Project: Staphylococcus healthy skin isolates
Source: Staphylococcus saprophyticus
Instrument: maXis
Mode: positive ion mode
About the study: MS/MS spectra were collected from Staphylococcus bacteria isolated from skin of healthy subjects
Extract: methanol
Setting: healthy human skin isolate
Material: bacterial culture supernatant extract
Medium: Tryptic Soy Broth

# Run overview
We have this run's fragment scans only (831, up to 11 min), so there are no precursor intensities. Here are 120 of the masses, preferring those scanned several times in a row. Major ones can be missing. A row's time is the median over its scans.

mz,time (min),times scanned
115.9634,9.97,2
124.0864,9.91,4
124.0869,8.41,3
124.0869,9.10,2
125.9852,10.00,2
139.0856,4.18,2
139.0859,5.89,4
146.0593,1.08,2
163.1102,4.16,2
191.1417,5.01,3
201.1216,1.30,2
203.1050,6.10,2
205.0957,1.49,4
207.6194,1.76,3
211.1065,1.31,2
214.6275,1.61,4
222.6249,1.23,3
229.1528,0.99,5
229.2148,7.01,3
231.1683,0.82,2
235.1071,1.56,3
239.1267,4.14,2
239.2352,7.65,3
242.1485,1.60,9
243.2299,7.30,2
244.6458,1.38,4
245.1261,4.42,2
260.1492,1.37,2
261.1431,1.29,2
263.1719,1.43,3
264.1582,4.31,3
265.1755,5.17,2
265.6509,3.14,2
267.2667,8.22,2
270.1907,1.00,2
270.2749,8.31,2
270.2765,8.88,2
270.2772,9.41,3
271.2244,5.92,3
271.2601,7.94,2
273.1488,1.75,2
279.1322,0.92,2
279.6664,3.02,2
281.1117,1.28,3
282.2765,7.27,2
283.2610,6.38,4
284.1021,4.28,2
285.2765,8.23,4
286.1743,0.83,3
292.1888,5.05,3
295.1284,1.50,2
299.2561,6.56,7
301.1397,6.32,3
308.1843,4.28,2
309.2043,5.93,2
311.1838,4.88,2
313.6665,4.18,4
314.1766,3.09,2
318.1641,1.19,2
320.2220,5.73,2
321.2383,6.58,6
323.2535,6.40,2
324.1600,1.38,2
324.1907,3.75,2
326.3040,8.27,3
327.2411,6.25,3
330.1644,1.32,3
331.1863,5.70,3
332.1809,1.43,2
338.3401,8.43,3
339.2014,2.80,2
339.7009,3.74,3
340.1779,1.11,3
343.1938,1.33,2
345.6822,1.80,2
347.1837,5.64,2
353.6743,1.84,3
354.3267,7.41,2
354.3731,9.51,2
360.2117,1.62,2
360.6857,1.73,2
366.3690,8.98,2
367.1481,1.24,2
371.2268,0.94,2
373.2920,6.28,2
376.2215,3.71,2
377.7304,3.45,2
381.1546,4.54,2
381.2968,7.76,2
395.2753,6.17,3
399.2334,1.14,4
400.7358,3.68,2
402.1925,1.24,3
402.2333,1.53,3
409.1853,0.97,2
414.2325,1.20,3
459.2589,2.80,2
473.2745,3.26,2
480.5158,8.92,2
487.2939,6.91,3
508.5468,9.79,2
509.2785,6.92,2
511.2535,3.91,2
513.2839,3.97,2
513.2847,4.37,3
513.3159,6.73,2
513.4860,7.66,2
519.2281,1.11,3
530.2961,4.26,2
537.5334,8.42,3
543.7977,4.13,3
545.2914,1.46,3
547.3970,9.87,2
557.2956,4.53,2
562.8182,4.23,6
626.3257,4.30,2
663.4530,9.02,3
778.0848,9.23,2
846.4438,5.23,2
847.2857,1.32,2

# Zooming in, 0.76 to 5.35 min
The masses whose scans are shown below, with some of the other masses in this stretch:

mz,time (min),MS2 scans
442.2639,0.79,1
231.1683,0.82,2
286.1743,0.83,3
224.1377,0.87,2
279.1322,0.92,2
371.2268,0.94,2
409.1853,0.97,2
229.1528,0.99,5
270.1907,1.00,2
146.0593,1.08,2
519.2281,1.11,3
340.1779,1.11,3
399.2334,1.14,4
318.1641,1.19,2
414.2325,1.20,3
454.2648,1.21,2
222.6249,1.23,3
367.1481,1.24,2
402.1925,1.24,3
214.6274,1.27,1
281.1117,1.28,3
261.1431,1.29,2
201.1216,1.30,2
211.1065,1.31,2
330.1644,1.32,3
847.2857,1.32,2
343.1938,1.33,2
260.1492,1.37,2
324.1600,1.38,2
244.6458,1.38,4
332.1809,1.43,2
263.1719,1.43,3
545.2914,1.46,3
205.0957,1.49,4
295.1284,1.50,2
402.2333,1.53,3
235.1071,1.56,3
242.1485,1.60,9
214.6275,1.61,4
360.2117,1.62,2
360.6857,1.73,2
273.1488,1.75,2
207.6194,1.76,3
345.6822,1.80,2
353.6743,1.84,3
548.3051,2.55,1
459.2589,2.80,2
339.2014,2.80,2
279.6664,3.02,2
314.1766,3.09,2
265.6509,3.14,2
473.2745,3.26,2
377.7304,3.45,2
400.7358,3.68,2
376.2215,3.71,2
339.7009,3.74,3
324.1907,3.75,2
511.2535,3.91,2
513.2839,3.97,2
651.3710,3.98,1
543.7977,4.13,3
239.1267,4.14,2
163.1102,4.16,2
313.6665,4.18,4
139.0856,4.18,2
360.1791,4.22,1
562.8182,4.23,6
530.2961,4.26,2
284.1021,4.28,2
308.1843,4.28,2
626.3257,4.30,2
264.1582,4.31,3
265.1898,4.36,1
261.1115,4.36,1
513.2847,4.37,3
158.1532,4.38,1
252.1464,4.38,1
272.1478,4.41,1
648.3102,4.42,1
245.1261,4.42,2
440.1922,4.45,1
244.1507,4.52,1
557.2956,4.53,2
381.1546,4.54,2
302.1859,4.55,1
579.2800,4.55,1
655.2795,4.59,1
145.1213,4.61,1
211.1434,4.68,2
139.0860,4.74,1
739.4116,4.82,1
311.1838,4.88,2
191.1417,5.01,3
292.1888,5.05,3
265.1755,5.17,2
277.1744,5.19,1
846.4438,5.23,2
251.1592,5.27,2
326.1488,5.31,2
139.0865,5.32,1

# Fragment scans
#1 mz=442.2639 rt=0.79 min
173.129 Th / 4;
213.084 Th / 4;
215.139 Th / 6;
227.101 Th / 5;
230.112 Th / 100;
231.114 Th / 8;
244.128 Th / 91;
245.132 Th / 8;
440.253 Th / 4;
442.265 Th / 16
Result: Likely formula C20H35N5O6 ([M+H]+, ion C20H36N5O6+).
Fragment ions:
213.084: C4H13N4O6+
215.139: C10H19N2O3+
230.112: C9H16N3O4+
244.128: C10H18N3O4+
442.265: precursor

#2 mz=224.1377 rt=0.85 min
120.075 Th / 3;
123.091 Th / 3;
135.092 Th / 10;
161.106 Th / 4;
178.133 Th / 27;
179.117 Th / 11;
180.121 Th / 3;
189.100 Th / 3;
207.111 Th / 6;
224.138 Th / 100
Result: Likely formula C11H17N3O2 ([M+H]+, ion C11H18N3O2+). Likely class: Carboxylic acids and derivatives.
Fragment ions:
120.075: C3H10N3O2+
123.091: C7H11N2+
135.092: C8H11N2+ (C3H7NO2 lost)
161.106: C10H13N2+ (CH5NO2 lost)
178.133: C10H16N3+ (CH2O2 lost)
179.117: C10H15N2O+ (CH3NO lost)
189.100: C11H13N2O+ (H2O + NH3 lost)
207.111: C11H15N2O2+ (NH3 lost)
224.138: precursor

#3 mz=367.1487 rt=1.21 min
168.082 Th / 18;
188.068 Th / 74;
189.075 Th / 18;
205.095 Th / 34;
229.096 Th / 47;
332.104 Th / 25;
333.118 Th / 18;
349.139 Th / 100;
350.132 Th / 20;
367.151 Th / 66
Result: Likely formula C17H22N2O7 ([M+H]+, ion C17H23N2O7+). This scan alone may not settle the call.
Fragment ions:
168.082: C12H10N+
188.068: C11H10NO2+
189.075: C8H13O5+
205.095: C11H13N2O2+
229.096: C13H13N2O2+
349.139: C17H21N2O6+ (H2O lost)
367.151: precursor

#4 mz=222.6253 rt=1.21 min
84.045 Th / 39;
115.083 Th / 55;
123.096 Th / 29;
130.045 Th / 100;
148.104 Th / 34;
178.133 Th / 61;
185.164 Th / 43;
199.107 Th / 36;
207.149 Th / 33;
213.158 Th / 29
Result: Unassigned.

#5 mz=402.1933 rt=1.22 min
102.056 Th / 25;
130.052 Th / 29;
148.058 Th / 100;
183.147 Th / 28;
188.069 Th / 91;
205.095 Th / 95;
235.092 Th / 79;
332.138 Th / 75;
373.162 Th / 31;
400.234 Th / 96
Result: Fragments with one fitting formula: 102.056 C4H8NO2+.

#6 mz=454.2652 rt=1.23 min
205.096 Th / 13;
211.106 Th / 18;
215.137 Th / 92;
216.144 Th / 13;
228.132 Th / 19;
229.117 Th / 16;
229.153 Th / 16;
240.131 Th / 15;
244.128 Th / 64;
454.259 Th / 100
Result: Unknown.

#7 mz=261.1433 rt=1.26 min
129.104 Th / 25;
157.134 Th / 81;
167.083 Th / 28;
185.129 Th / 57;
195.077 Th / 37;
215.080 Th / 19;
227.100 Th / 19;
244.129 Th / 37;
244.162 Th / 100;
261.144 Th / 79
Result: Likely formula C11H20N2O5 ([M+H]+, ion C11H21N2O5+). Likely class: Carboxylic acids and derivatives. This scan alone may not settle the call.
Fragment ions:
129.104: C6H13N2O+
157.134: C8H17N2O+
167.083: C8H11N2O2+
185.129: C9H17N2O2+ (C2H4O3 lost)
195.077: C9H11N2O3+
227.100: C10H15N2O4+
261.144: precursor

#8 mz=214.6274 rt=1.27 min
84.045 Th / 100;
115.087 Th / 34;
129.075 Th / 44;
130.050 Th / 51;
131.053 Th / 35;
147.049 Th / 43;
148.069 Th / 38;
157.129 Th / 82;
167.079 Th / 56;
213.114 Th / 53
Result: No annotation.

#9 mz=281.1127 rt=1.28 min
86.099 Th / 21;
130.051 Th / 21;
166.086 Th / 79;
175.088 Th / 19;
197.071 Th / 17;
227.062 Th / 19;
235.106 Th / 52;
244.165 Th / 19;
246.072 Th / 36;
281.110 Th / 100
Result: [M+H]+ of C13H16N2O5; a weak lead is Asp-Phe, NC(CC(=O)O)C(=O)NC(Cc1ccccc1)C(=O)O or something close to it.
Fragment ions:
130.051: C5H8NO3+
166.086: C9H12NO2+
175.088: C10H11N2O+
197.071: C12H9N2O+
235.106: C12H15N2O3+ (CH2O2 lost)
281.110: precursor

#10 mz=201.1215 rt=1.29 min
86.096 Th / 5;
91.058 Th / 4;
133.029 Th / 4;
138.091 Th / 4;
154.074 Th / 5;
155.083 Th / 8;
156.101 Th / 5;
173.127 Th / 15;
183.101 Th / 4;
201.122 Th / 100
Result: Ion formula C9H17N2O3+; adduct and structure open. This scan alone may not settle the call.

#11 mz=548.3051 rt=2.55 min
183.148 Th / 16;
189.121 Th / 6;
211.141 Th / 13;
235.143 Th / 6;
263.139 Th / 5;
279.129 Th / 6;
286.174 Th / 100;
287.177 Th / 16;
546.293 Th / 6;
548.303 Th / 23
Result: Likely formula C27H41N5O7 ([M+H]+, ion C27H42N5O7+). Likely class: Polypeptides.
Fragment ions:
183.148: C10H19N2O+
211.141: C6H19N4O4+
235.143: C13H19N2O2+
263.139: C14H19N2O3+
279.129: C9H19N4O6+
548.303: precursor
Chance of each structure for C27H41N5O7 [M+H]+:
CC(C)CC(NC(=O)C1CCCN1C(=O)C(NC(=O)C(N)Cc1ccc(O)cc1)C(C)C)C(=O)NCC(=O)O (in silico): 0.09
CCC(C)C(NC(=O)C1CCCN1C(=O)C(NC(=O)C(N)Cc1ccc(O)cc1)C(C)C)C(=O)NCC(=O)O (in silico): 0.04
not listed: 0.87

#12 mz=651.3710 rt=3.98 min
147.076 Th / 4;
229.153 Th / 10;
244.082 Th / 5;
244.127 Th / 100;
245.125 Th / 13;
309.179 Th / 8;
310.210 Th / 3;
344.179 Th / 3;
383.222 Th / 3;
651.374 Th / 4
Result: Ion formula C31H51N6O9+; adduct and structure open.
Fragment ions:
147.076: C5H11N2O3+
229.153: C11H21N2O3+
651.374: precursor

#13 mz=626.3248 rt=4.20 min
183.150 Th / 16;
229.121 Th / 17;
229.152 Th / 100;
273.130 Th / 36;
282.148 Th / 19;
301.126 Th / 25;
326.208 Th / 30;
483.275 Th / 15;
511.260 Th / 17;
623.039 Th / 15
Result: Likely formula C31H43N7O7 ([M+H]+, ion C31H44N7O7+). This scan alone may not settle the call.
Fragment ions:
183.150: C10H19N2O+
229.152: C11H21N2O3+

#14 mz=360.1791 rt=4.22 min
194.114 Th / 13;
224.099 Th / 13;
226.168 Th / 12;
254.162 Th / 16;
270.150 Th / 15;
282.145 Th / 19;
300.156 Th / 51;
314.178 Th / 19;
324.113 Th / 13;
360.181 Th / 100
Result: Tentative composition C20H26NO5+. This scan alone may not settle the call.
Fragment ions:
270.150: C17H20NO2+ (C3H6O3 lost)
300.156: C18H22NO3+ (C2H4O2 lost)
314.178: C19H24NO3+ (CH2O2 lost)

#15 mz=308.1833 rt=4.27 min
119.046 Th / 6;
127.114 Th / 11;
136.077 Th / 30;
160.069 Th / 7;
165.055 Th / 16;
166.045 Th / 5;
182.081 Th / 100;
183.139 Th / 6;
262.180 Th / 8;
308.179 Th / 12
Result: Likely Tyr-C8:0, CCCCCCCC(=O)NC(Cc1ccc(O)cc1)C(=O)O (C17H25NO4, [M+H]+). Likely class: Carboxylic acids and derivatives.
Fragment ions:
136.077: C8H10NO+ tyrosine immonium
165.055: C9H9O3+ from *C(Cc1ccc(O)cc1)C(=O)O
182.081: C9H12NO3+ from *NC(Cc1ccc(O)cc1)C(=O)O
183.139: C11H19O2+
262.180: C16H24NO2+ (CH2O2 lost)
Chance of each structure for C17H25NO4 [M+H]+:
Tyr-C8:0, CCCCCCCC(=O)NC(Cc1ccc(O)cc1)C(=O)O: 0.71
not listed: 0.29

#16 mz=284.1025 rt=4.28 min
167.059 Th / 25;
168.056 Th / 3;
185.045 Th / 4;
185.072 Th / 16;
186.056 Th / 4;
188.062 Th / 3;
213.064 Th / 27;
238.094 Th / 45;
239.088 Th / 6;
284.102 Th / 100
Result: Likely formula C15H13N3O3 ([M+H]+, ion C15H14N3O3+).
Fragment ions:
167.059: C11H7N2+
168.056: C10H6N3+
185.072: C11H9N2O+ (C4H5NO2 lost)
186.056: C11H8NO2+ (C4H6N2O lost)
213.064: C12H9N2O2+ (C3H5NO lost)
284.102: precursor
Chance of each structure for C15H13N3O3 [M+H]+:
2-(9H-pyrido[3,4-b]indole-3-carbonylamino)propanoic acid, CC(NC(=O)c1cc2c(cn1)[nH]c1ccccc12)C(=O)O: 0.29
CC(NC(=O)c1nccc2c1[nH]c1ccccc12)C(=O)O (in silico): 0.15
not listed: 0.56

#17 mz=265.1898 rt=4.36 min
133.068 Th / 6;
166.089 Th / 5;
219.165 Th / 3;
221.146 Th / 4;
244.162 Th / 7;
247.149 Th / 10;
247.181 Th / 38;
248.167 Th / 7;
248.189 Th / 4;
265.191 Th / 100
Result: Ion formula C15H25N2O2+; adduct and structure open.
Fragment ions:
247.181: C15H23N2O+ (H2O lost)
248.167: C15H22NO2+ (NH3 lost)
265.191: precursor

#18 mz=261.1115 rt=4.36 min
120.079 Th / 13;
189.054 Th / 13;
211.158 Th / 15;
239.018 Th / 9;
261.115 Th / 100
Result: Tentative composition C15H17O4+. This scan alone may not settle the call.
Fragment ions:
189.054: C11H9O3+ (C4H8O lost)
261.115: precursor
Chance of each structure for C15H16O4 [M+H]+:
CC1(C)CC(=O)C(C(=O)C=Cc2ccco2)=C(O)C1: 0.15
4-[(3,5-dimethoxyphenyl)-hydroxymethyl]phenol, COc1cc(OC)cc(C(O)c2ccc(O)cc2)c1: 0.03
not listed: 0.82

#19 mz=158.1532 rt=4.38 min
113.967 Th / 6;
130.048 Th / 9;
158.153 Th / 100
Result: Ion formula C9H20NO+; adduct and structure open. This scan alone may not settle the call.

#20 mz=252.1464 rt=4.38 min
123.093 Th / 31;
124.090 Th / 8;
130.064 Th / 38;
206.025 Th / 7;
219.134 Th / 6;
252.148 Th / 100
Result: Likely formula C16H17N3 ([M+H]+, ion C16H18N3+). This scan alone may not settle the call.
Fragment ions:
123.093: C7H11N2+
130.064: C9H8N+
252.148: precursor

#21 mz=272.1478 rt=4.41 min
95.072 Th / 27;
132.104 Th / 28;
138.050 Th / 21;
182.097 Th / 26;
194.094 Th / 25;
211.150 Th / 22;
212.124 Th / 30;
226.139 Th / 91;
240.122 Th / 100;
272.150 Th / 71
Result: Tentative composition C13H22NO5+. This scan alone may not settle the call.

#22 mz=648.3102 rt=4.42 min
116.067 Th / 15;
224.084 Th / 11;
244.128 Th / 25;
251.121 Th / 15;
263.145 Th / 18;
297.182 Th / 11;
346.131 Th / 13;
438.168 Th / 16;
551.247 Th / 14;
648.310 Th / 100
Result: Likely formula C31H43N7O7 ([M+Na]+, ion C31H43N7NaO7+). This ion alone may not settle the call.

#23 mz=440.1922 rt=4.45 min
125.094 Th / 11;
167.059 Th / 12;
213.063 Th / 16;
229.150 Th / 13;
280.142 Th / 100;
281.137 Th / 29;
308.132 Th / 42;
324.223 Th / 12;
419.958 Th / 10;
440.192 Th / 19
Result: Likely formula C22H25N5O5 ([M+H]+, ion C22H26N5O5+). This scan alone may not settle the call.
Fragment ions:
167.059: C11H7N2+
308.132: C13H18N5O4+
440.192: precursor
Chance of each structure for C22H25N5O5 [M+H]+:
CC(C)CC(NC(=O)c1cc2c(cn1)[nH]c1ccccc12)C(=O)NC(CC(N)=O)C(=O)O (in silico): 0.13
not listed: 0.87

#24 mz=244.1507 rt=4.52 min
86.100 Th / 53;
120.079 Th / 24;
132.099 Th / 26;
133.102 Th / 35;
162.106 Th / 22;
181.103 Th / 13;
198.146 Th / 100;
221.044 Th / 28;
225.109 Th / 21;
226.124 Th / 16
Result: Tentative composition C12H22NO4+. This scan alone may not settle the call.

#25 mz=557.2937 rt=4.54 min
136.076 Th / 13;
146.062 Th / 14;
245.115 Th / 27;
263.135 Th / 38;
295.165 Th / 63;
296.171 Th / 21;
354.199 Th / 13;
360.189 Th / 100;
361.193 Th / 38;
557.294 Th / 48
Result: Likely formula C29H40N4O7 ([M+H]+, ion C29H41N4O7+). This scan alone may not settle the call.
Fragment ions:
136.076: C8H10NO+
263.135: C9H19N4O5+
295.165: C15H23N2O4+
354.199: C17H28N3O5+
360.189: C19H26N3O4+
557.294: precursor

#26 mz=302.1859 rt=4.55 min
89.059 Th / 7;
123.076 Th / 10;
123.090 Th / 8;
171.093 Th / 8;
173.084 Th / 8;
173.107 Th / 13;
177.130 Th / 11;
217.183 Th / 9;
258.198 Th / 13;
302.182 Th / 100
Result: Mass differences fit CO2 to 258.198. Fragments with one fitting formula: 89.059 C4H9O2+. Commonly read as 89.059 (polyethylene glycol unit), though other structures fit.

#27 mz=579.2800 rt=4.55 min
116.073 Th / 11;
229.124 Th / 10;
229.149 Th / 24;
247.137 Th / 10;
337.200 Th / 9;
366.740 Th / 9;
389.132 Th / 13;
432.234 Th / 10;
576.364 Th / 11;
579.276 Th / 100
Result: Appears at about the same time as scan 25, and together they fit one molecule, C29H40N4O7, as [M+H]+ there and [M+Na]+ here. The ion is then C29H40N4NaO7+.
Fragment ions:
229.124: C15H17O2+
229.149: C9H22N2NaO3+
247.137: C7H20N4NaO4+
579.276: precursor

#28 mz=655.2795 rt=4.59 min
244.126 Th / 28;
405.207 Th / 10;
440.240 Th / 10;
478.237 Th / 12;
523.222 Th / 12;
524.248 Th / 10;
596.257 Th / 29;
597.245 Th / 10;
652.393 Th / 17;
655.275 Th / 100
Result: No confident match or formula.

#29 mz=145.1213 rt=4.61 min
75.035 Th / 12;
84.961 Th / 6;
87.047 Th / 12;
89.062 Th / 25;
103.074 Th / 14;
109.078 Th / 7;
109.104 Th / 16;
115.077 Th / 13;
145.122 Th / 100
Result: Ion formula C8H17O2+; adduct and structure open. This scan alone may not settle the call.

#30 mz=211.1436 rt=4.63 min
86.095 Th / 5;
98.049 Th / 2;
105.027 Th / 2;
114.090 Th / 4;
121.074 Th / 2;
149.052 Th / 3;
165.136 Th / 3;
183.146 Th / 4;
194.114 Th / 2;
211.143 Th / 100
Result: Likely formula C11H18N2O2 ([M+H]+, ion C11H19N2O2+).

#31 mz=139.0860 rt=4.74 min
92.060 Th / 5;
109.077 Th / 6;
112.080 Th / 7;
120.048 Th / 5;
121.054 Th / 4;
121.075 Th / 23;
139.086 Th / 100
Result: Likely formula C7H10N2O ([M+H]+, ion C7H11N2O+).
Fragment ions:
109.077: C6H9N2+ (CH2O lost)
121.075: C7H9N2+ (H2O lost)
139.086: precursor
Chance of each structure for C7H10N2O [M+H]+:
3-(2-methyl-1H-imidazol-5-yl)prop-2-en-1-ol, Cc1ncc(C=CCO)[nH]1: 0.20
[1-(1H-imidazol-5-yl)cyclopropyl]methanol, OCC1(c2cnc[nH]2)CC1: 0.10
1-(1H-imidazol-2-yl)but-3-en-1-ol, C=CCC(O)c1ncc[nH]1: 0.08
[2-(methylamino)-3-pyridinyl]methanol, CNc1ncccc1CO: 0.03
not listed: 0.59

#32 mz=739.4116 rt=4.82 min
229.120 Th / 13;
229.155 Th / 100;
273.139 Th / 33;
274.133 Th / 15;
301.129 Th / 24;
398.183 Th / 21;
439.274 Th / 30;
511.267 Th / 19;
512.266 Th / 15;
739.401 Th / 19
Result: Likely formula C37H54N8O8 ([M+H]+, ion C37H55N8O8+). This scan alone may not settle the call.
Fragment ions:
229.155: C11H21N2O3+

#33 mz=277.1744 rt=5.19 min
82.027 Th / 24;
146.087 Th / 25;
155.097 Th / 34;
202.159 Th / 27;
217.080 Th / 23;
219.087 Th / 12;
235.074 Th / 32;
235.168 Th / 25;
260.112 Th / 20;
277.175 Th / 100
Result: Tentative composition C15H26NaO3+. This ion alone may not settle the call. Much of the strong signal is not assigned to this ion.

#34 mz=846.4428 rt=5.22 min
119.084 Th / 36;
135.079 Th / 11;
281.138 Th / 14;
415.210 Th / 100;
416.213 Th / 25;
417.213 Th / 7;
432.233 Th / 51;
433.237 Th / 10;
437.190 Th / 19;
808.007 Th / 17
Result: Tentative composition C48H64NO12+. This ion alone may not settle the call.
Fragment ions:
119.084: C9H11+
135.079: C9H11O+
281.138: C15H21O5+

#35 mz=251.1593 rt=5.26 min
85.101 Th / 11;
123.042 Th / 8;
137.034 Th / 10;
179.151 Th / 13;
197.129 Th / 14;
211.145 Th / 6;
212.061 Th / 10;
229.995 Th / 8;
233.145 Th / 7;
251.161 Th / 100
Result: Ion formula C13H24NaO3+; adduct and structure open. This ion alone may not settle the call.

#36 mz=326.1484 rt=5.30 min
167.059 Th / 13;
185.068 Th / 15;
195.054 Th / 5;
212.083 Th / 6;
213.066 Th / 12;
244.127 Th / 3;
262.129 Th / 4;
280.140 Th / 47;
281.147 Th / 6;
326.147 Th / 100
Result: Tentative composition C18H20N3O3+. This scan alone may not settle the call.

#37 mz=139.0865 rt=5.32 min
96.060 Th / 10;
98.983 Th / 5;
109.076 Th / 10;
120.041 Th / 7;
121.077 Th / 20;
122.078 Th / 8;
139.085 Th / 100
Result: Ion formula C7H11N2O+; adduct and structure open. This scan alone may not settle the call.

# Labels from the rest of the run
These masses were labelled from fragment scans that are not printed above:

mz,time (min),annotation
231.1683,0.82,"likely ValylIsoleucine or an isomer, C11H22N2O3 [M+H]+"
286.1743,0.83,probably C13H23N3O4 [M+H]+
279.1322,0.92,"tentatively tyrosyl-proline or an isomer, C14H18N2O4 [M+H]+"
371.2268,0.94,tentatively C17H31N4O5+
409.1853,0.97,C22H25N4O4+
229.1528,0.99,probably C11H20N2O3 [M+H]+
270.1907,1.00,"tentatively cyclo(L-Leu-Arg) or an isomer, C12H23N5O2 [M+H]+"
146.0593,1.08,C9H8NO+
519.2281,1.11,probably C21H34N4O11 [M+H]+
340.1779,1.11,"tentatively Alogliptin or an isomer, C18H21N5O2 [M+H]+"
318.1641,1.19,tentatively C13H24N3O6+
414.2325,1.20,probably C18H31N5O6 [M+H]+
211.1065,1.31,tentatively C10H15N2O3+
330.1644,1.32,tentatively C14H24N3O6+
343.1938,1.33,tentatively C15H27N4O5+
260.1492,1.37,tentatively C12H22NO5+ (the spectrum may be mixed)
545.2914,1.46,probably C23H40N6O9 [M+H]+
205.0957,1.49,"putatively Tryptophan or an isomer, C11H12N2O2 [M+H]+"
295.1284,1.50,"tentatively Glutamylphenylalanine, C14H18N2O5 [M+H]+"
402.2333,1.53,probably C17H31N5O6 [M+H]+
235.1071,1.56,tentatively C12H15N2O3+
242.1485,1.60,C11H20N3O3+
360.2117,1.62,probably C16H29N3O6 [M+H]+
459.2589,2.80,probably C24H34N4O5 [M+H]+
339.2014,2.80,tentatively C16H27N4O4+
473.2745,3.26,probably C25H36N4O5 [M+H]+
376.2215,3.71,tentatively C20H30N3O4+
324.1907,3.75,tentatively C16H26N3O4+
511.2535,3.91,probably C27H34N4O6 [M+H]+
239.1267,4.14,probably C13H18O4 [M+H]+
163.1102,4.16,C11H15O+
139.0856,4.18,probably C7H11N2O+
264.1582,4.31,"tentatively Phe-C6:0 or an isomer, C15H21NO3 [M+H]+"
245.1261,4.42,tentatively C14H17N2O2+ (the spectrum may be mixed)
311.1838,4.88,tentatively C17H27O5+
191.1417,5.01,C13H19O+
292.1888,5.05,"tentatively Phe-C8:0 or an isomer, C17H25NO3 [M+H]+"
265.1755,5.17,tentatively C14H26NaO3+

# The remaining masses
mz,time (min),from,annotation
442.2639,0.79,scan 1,probably C20H35N5O6 [M+H]+
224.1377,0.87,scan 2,probably C11H17N3O2 [M+H]+
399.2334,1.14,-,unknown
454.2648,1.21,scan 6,unknown
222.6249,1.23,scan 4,unknown
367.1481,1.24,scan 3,probably C17H22N2O7 [M+H]+
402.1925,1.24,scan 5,unknown
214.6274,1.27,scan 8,unknown
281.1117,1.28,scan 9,"tentatively Asp-Phe or an isomer, C13H16N2O5 [M+H]+"
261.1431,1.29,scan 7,probably C11H20N2O5 [M+H]+
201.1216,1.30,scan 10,probably C9H17N2O3+
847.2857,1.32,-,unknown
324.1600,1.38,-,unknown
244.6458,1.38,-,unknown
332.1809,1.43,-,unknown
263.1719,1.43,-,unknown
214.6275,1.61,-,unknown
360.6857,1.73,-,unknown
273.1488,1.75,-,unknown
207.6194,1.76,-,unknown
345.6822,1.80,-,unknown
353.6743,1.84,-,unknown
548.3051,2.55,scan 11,probably C27H41N5O7 [M+H]+
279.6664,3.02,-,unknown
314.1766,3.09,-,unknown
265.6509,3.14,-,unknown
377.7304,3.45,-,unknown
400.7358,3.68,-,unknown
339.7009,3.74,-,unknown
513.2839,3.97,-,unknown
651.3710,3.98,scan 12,C31H51N6O9+
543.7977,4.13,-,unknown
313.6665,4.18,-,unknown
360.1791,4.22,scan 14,tentatively C20H26NO5+
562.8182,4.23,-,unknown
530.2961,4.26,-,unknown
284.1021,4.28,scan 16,probably C15H13N3O3 [M+H]+
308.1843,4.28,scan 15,"likely Tyr-C8:0, C17H25NO4 [M+H]+"
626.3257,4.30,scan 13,probably C31H43N7O7 [M+H]+
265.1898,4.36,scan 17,C15H25N2O2+
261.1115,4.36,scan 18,tentatively C15H17O4+
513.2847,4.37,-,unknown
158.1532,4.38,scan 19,probably C9H20NO+
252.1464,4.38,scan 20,probably C16H17N3 [M+H]+
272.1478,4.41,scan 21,tentatively C13H22NO5+
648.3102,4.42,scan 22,probably C31H43N7O7 [M+Na]+
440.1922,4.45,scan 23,probably C22H25N5O5 [M+H]+
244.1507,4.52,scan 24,tentatively C12H22NO4+
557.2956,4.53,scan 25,probably C29H40N4O7 [M+H]+
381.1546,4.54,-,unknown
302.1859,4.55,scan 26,unknown
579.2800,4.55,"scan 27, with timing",probably [M+Na]+ of the molecule that gives 557.2956 (C29H40N4O7)
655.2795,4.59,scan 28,unknown
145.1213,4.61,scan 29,probably C8H17O2+
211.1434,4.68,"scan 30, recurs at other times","probably C11H18N2O2 [M+H]+ (perhaps background, or a peak's tail)"
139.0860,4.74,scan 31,probably C7H10N2O [M+H]+
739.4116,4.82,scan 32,probably C37H54N8O8 [M+H]+
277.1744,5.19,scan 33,tentatively C15H26NaO3+ (the spectrum may be mixed)
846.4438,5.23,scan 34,tentatively C48H64NO12+
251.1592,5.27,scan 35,probably C13H24NaO3+
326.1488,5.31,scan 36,tentatively C18H20N3O3+
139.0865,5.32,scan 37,probably C7H11N2O+

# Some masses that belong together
- At 4.53 min, 2 masses probably come from one molecule, C29H40N4O7: 557.2956 [M+H]+ and 579.2800 [M+Na]+.